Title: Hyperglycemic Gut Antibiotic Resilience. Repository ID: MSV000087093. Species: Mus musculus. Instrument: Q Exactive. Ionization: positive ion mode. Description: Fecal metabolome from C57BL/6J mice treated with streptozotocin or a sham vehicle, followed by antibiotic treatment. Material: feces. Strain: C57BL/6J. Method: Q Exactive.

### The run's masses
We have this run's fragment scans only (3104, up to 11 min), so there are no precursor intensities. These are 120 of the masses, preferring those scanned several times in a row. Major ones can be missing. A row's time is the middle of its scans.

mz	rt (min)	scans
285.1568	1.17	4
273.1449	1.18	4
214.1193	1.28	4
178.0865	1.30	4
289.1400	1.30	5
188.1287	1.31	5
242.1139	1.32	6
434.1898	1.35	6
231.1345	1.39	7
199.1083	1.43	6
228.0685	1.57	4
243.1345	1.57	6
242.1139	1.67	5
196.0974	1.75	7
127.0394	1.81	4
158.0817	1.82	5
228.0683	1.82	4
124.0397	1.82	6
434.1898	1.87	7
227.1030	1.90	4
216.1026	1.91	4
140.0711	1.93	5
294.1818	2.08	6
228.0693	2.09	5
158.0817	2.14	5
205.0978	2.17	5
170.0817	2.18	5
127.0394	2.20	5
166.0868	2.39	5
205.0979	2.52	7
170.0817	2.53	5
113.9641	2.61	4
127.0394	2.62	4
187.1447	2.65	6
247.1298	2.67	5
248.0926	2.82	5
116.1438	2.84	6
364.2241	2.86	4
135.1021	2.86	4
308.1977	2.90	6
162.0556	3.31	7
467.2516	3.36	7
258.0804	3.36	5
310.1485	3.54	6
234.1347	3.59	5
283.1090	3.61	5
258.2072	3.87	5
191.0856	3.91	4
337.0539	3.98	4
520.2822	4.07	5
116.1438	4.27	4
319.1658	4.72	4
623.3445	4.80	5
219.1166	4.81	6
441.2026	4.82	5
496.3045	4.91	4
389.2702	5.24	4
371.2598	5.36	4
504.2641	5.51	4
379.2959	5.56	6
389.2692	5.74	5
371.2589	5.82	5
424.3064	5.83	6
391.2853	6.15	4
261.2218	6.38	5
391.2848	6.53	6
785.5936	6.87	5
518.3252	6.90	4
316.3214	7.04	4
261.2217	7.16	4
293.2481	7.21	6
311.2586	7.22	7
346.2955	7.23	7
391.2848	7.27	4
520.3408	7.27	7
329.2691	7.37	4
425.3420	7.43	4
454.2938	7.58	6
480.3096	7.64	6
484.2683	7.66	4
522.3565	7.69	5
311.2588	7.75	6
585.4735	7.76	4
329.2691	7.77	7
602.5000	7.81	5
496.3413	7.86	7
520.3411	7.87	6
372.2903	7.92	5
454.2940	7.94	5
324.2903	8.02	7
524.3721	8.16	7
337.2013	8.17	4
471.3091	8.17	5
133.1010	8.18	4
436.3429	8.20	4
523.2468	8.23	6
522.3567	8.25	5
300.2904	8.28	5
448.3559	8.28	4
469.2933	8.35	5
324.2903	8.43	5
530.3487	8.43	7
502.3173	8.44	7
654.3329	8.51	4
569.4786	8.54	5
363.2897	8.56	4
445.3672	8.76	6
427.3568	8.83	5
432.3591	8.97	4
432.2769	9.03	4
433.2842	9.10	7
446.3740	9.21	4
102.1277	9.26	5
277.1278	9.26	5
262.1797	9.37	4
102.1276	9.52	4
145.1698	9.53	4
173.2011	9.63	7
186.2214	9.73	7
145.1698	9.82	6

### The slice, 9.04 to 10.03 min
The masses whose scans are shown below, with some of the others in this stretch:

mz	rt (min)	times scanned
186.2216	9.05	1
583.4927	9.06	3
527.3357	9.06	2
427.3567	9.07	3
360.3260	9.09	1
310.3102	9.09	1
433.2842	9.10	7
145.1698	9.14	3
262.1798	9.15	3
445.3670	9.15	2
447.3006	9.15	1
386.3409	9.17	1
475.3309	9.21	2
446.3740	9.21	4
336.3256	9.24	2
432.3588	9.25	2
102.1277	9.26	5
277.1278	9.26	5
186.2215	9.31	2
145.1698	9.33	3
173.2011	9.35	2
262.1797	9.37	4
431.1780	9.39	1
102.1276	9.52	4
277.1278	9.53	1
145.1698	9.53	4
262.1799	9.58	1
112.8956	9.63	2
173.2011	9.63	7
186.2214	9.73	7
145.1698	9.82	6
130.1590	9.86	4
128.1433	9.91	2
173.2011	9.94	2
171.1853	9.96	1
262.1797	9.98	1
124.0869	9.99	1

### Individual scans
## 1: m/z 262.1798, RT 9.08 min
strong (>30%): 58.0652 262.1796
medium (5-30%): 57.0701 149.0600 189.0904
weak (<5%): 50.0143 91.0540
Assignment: Composition C16H24NO2+; not identified further.
Fragment ions:
  57.0701 C4H9+
  58.0652 C3H8N+
  91.0540 C7H7+
  149.0600 C9H9O2+
  189.0904 C12H13O2+ (C4H11N lost)
  262.1796 precursor

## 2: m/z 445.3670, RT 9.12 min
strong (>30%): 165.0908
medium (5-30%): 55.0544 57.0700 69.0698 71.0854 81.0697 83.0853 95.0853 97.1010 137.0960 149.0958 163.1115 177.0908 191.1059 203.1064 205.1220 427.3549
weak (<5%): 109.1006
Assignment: Composition C29H49O3+; not identified further. Likely class: Prenol lipids.
Fragment ions:
  55.0544 C4H7+
  57.0700 C4H9+
  69.0698 C5H9+
  71.0854 C5H11+
  81.0697 C6H9+
  83.0853 C6H11+
  95.0853 C7H11+
  97.1010 C7H13+
  109.1006 C8H13+
  137.0960 C9H13O+
  149.0958 C10H13O+
  163.1115 C11H15O+
  165.0908 C10H13O2+
  177.0908 C11H13O2+
  191.1059 C12H15O2+
  203.1064 C13H15O2+
  205.1220 C13H17O2+

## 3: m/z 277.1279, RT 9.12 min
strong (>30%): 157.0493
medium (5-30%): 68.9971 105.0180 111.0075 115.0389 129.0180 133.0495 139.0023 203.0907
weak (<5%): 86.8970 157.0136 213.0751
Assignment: Triethyl citrate, C12H20O7, [M+H]+, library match (level 2). SMILES CCOC(=O)CC(O)(CC(=O)OCC)C(=O)OCC. (Carboxylic acids and derivatives).
Fragment ions:
  68.9971 C3HO2+
  105.0180 C3H5O4+
  111.0075 C5H3O3+
  115.0389 C5H7O3+
  129.0180 C5H5O4+
  133.0495 C5H9O4+
  157.0493 C7H9O4+
  203.0907 C9H15O5+ (C3H6O2 lost)
  213.0751 C10H13O5+

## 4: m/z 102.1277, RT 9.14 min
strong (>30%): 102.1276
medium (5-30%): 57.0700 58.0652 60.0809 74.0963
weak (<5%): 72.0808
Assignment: Composition C6H16N+; not identified further. Likely class: Organonitrogen compounds.
Fragment ions:
  57.0700 C4H9+ (C2H7N lost)
  58.0652 C3H8N+ (C3H8 lost)
  60.0809 C3H10N+ (C3H6 lost)
  72.0808 C4H10N+ (C2H6 lost)
  74.0963 C4H12N+ (C2H4 lost)
  102.1276 precursor

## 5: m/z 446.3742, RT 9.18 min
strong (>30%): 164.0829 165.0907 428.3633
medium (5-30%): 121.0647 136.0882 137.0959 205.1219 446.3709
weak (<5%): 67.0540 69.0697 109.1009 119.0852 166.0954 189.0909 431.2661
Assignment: C27H48N3O2+ fits the precursor's mass; [M+H]+ of C27H47N3O2. Structure not assigned.
Fragment ions:
  121.0647 C8H9O+
  136.0882 C9H12O+•
  137.0959 C9H13O+
  164.0829 C8H10N3O+
  165.0907 C10H13O2+
  205.1219 C13H17O2+
  428.3633 C27H46N3O+ (H2O lost)
  446.3709 precursor

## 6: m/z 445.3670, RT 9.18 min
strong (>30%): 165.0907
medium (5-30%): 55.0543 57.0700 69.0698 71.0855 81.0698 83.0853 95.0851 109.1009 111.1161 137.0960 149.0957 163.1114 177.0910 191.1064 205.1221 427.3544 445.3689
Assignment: Composition C29H49O3+; not identified further. Likely class: Prenol lipids.
Fragment ions:
  55.0543 C4H7+
  57.0700 C4H9+
  69.0698 C5H9+
  71.0855 C5H11+
  81.0698 C6H9+
  83.0853 C6H11+
  95.0851 C7H11+
  109.1009 C8H13+
  111.1161 C8H15+
  137.0960 C9H13O+
  149.0957 C10H13O+
  163.1114 C11H15O+
  165.0907 C10H13O2+
  177.0910 C11H13O2+
  191.1064 C12H15O2+
  205.1221 C13H17O2+
  445.3689 precursor

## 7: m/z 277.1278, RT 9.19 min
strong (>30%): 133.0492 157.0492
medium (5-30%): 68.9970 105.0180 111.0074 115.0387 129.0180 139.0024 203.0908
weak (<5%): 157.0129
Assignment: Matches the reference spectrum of Triethyl citrate. Formula C12H20O7, ion [M+H]+, structure CCOC(=O)CC(O)(CC(=O)OCC)C(=O)OCC. Class: Organic acids and derivatives > Carboxylic acids and derivatives.
Fragment ions:
  68.9970 C3HO2+
  105.0180 C3H5O4+
  111.0074 C5H3O3+
  115.0387 C5H7O3+
  129.0180 C5H5O4+
  133.0492 C5H9O4+
  157.0492 C7H9O4+
  203.0908 C9H15O5+ (C3H6O2 lost)

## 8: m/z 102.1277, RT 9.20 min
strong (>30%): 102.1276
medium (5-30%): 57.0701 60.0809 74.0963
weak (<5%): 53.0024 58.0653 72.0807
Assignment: Composition C6H16N+; not identified further. Likely class: Organonitrogen compounds.
Fragment ions:
  57.0701 C4H9+ (C2H7N lost)
  58.0653 C3H8N+ (C3H8 lost)
  60.0809 C3H10N+ (C3H6 lost)
  72.0807 C4H10N+ (C2H6 lost)
  74.0963 C4H12N+ (C2H4 lost)
  102.1276 precursor

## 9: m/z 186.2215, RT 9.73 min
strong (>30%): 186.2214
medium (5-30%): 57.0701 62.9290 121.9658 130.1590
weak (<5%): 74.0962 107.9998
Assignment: Composition C12H28N+; not identified further. Likely class: Organonitrogen compounds.
Fragment ions:
  57.0701 C4H9+
  74.0962 C4H12N+
  130.1590 C8H20N+ (C4H8 lost)
  186.2214 precursor

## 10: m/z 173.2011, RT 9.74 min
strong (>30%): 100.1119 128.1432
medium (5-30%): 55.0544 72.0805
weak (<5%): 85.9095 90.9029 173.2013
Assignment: Ion C10H25N2+, likely [M+H]+ of C10H24N2; structure open. Likely class: Organonitrogen compounds.
Fragment ions:
  55.0544 C4H7+
  72.0805 C4H10N+
  100.1119 C6H14N+ (C4H11N lost)
  128.1432 C8H18N+ (C2H7N lost)
  173.2013 precursor

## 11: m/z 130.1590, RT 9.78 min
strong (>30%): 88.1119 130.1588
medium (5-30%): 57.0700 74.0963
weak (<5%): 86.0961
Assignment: Composition C8H20N+; not identified further. Likely class: Organonitrogen compounds. May be an in-source fragment.
Fragment ions:
  57.0700 C4H9+ (C4H11N lost)
  74.0963 C4H12N+ (C4H8 lost)
  88.1119 C5H14N+ (C3H6 lost)
  130.1588 precursor

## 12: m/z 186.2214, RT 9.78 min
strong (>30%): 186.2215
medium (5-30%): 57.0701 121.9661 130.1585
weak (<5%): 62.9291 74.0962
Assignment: Composition C12H28N+; not identified further. Likely class: Organonitrogen compounds.
Fragment ions:
  57.0701 C4H9+
  74.0962 C4H12N+
  130.1585 C8H20N+ (C4H8 lost)
  186.2215 precursor

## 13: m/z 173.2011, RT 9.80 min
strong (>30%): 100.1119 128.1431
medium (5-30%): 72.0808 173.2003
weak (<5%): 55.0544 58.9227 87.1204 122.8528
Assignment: Ion C10H25N2+, likely [M+H]+ of C10H24N2; structure open. Likely class: Organonitrogen compounds.
Fragment ions:
  55.0544 C4H7+
  72.0808 C4H10N+
  100.1119 C6H14N+ (C4H11N lost)
  128.1431 C8H18N+ (C2H7N lost)
  173.2003 precursor

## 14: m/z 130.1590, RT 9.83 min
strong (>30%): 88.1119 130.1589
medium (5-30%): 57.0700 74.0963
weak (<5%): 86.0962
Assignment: Composition C8H20N+; not identified further. Likely class: Organonitrogen compounds. May be an in-source fragment.
Fragment ions:
  57.0700 C4H9+ (C4H11N lost)
  74.0963 C4H12N+ (C4H8 lost)
  88.1119 C5H14N+ (C3H6 lost)
  130.1589 precursor

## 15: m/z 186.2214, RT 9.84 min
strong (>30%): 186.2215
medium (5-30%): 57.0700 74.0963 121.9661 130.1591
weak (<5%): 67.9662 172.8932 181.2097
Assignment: Composition C12H28N+; not identified further. Likely class: Organonitrogen compounds.
Fragment ions:
  57.0700 C4H9+
  74.0963 C4H12N+
  130.1591 C8H20N+ (C4H8 lost)
  186.2215 precursor

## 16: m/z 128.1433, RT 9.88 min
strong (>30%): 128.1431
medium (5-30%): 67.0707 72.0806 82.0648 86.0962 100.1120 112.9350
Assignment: Composition C8H18N+; not identified further.
Fragment ions:
  72.0806 C4H10N+ (C4H8 lost)
  86.0962 C5H12N+ (C3H6 lost)
  100.1120 C6H14N+ (C2H4 lost)
  128.1431 precursor

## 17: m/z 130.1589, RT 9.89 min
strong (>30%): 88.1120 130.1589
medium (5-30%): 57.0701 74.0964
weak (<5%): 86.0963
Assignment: Composition C8H20N+; not identified further. Likely class: Organonitrogen compounds. May be an in-source fragment.
Fragment ions:
  57.0701 C4H9+ (C4H11N lost)
  74.0964 C4H12N+ (C4H8 lost)
  88.1120 C5H14N+ (C3H6 lost)
  130.1589 precursor

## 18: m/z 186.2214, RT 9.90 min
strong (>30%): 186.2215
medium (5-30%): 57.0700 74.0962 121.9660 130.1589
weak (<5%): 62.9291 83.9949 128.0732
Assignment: Composition C12H28N+; not identified further. Likely class: Organonitrogen compounds.
Fragment ions:
  57.0700 C4H9+
  74.0962 C4H12N+
  130.1589 C8H20N+ (C4H8 lost)
  186.2215 precursor

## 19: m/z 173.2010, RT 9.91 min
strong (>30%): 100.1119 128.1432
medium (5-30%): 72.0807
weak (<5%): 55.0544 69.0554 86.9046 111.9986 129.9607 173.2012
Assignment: Ion C10H25N2+, likely [M+H]+ of C10H24N2; structure open. Likely class: Organonitrogen compounds.
Fragment ions:
  55.0544 C4H7+
  72.0807 C4H10N+
  100.1119 C6H14N+ (C4H11N lost)
  128.1432 C8H18N+ (C2H7N lost)
  173.2012 precursor

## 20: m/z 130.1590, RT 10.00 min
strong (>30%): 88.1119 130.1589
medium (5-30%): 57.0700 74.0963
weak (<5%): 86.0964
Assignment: Composition C8H20N+; not identified further. Likely class: Organonitrogen compounds.
Fragment ions:
  57.0700 C4H9+ (C4H11N lost)
  74.0963 C4H12N+ (C4H8 lost)
  88.1119 C5H14N+ (C3H6 lost)
  130.1589 precursor

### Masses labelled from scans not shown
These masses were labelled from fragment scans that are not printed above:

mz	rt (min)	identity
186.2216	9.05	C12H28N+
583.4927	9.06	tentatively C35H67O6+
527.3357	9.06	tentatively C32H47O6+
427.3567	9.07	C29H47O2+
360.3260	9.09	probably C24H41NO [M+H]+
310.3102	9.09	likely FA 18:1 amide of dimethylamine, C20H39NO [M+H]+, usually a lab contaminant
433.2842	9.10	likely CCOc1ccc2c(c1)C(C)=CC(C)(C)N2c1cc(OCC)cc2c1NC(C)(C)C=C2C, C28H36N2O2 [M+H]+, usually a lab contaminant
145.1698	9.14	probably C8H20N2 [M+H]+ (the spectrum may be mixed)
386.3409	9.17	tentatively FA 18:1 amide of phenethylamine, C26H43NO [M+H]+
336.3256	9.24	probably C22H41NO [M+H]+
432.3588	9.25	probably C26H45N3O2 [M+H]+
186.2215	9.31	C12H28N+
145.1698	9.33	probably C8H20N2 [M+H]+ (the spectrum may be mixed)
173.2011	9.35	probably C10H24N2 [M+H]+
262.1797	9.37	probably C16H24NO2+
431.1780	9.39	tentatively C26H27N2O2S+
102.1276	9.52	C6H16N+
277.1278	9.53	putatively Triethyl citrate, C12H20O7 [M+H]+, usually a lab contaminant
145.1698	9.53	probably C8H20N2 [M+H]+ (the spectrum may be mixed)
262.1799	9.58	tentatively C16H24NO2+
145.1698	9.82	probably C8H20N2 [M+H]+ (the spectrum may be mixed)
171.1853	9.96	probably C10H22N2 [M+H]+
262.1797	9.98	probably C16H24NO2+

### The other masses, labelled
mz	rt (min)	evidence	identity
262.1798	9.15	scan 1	C16H24NO2+
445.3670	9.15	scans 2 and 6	C29H49O3+
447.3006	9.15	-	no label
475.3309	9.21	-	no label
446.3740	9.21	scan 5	probably C27H47N3O2 [M+H]+
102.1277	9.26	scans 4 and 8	C6H16N+
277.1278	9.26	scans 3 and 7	putatively Triethyl citrate, C12H20O7 [M+H]+, usually a lab contaminant
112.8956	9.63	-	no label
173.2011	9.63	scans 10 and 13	probably C10H24N2 [M+H]+
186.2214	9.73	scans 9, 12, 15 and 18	C12H28N+
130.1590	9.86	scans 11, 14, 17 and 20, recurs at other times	C8H20N+ (perhaps background, or a peak's tail)
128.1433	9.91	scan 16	C8H18N+
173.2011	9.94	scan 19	probably C10H24N2 [M+H]+
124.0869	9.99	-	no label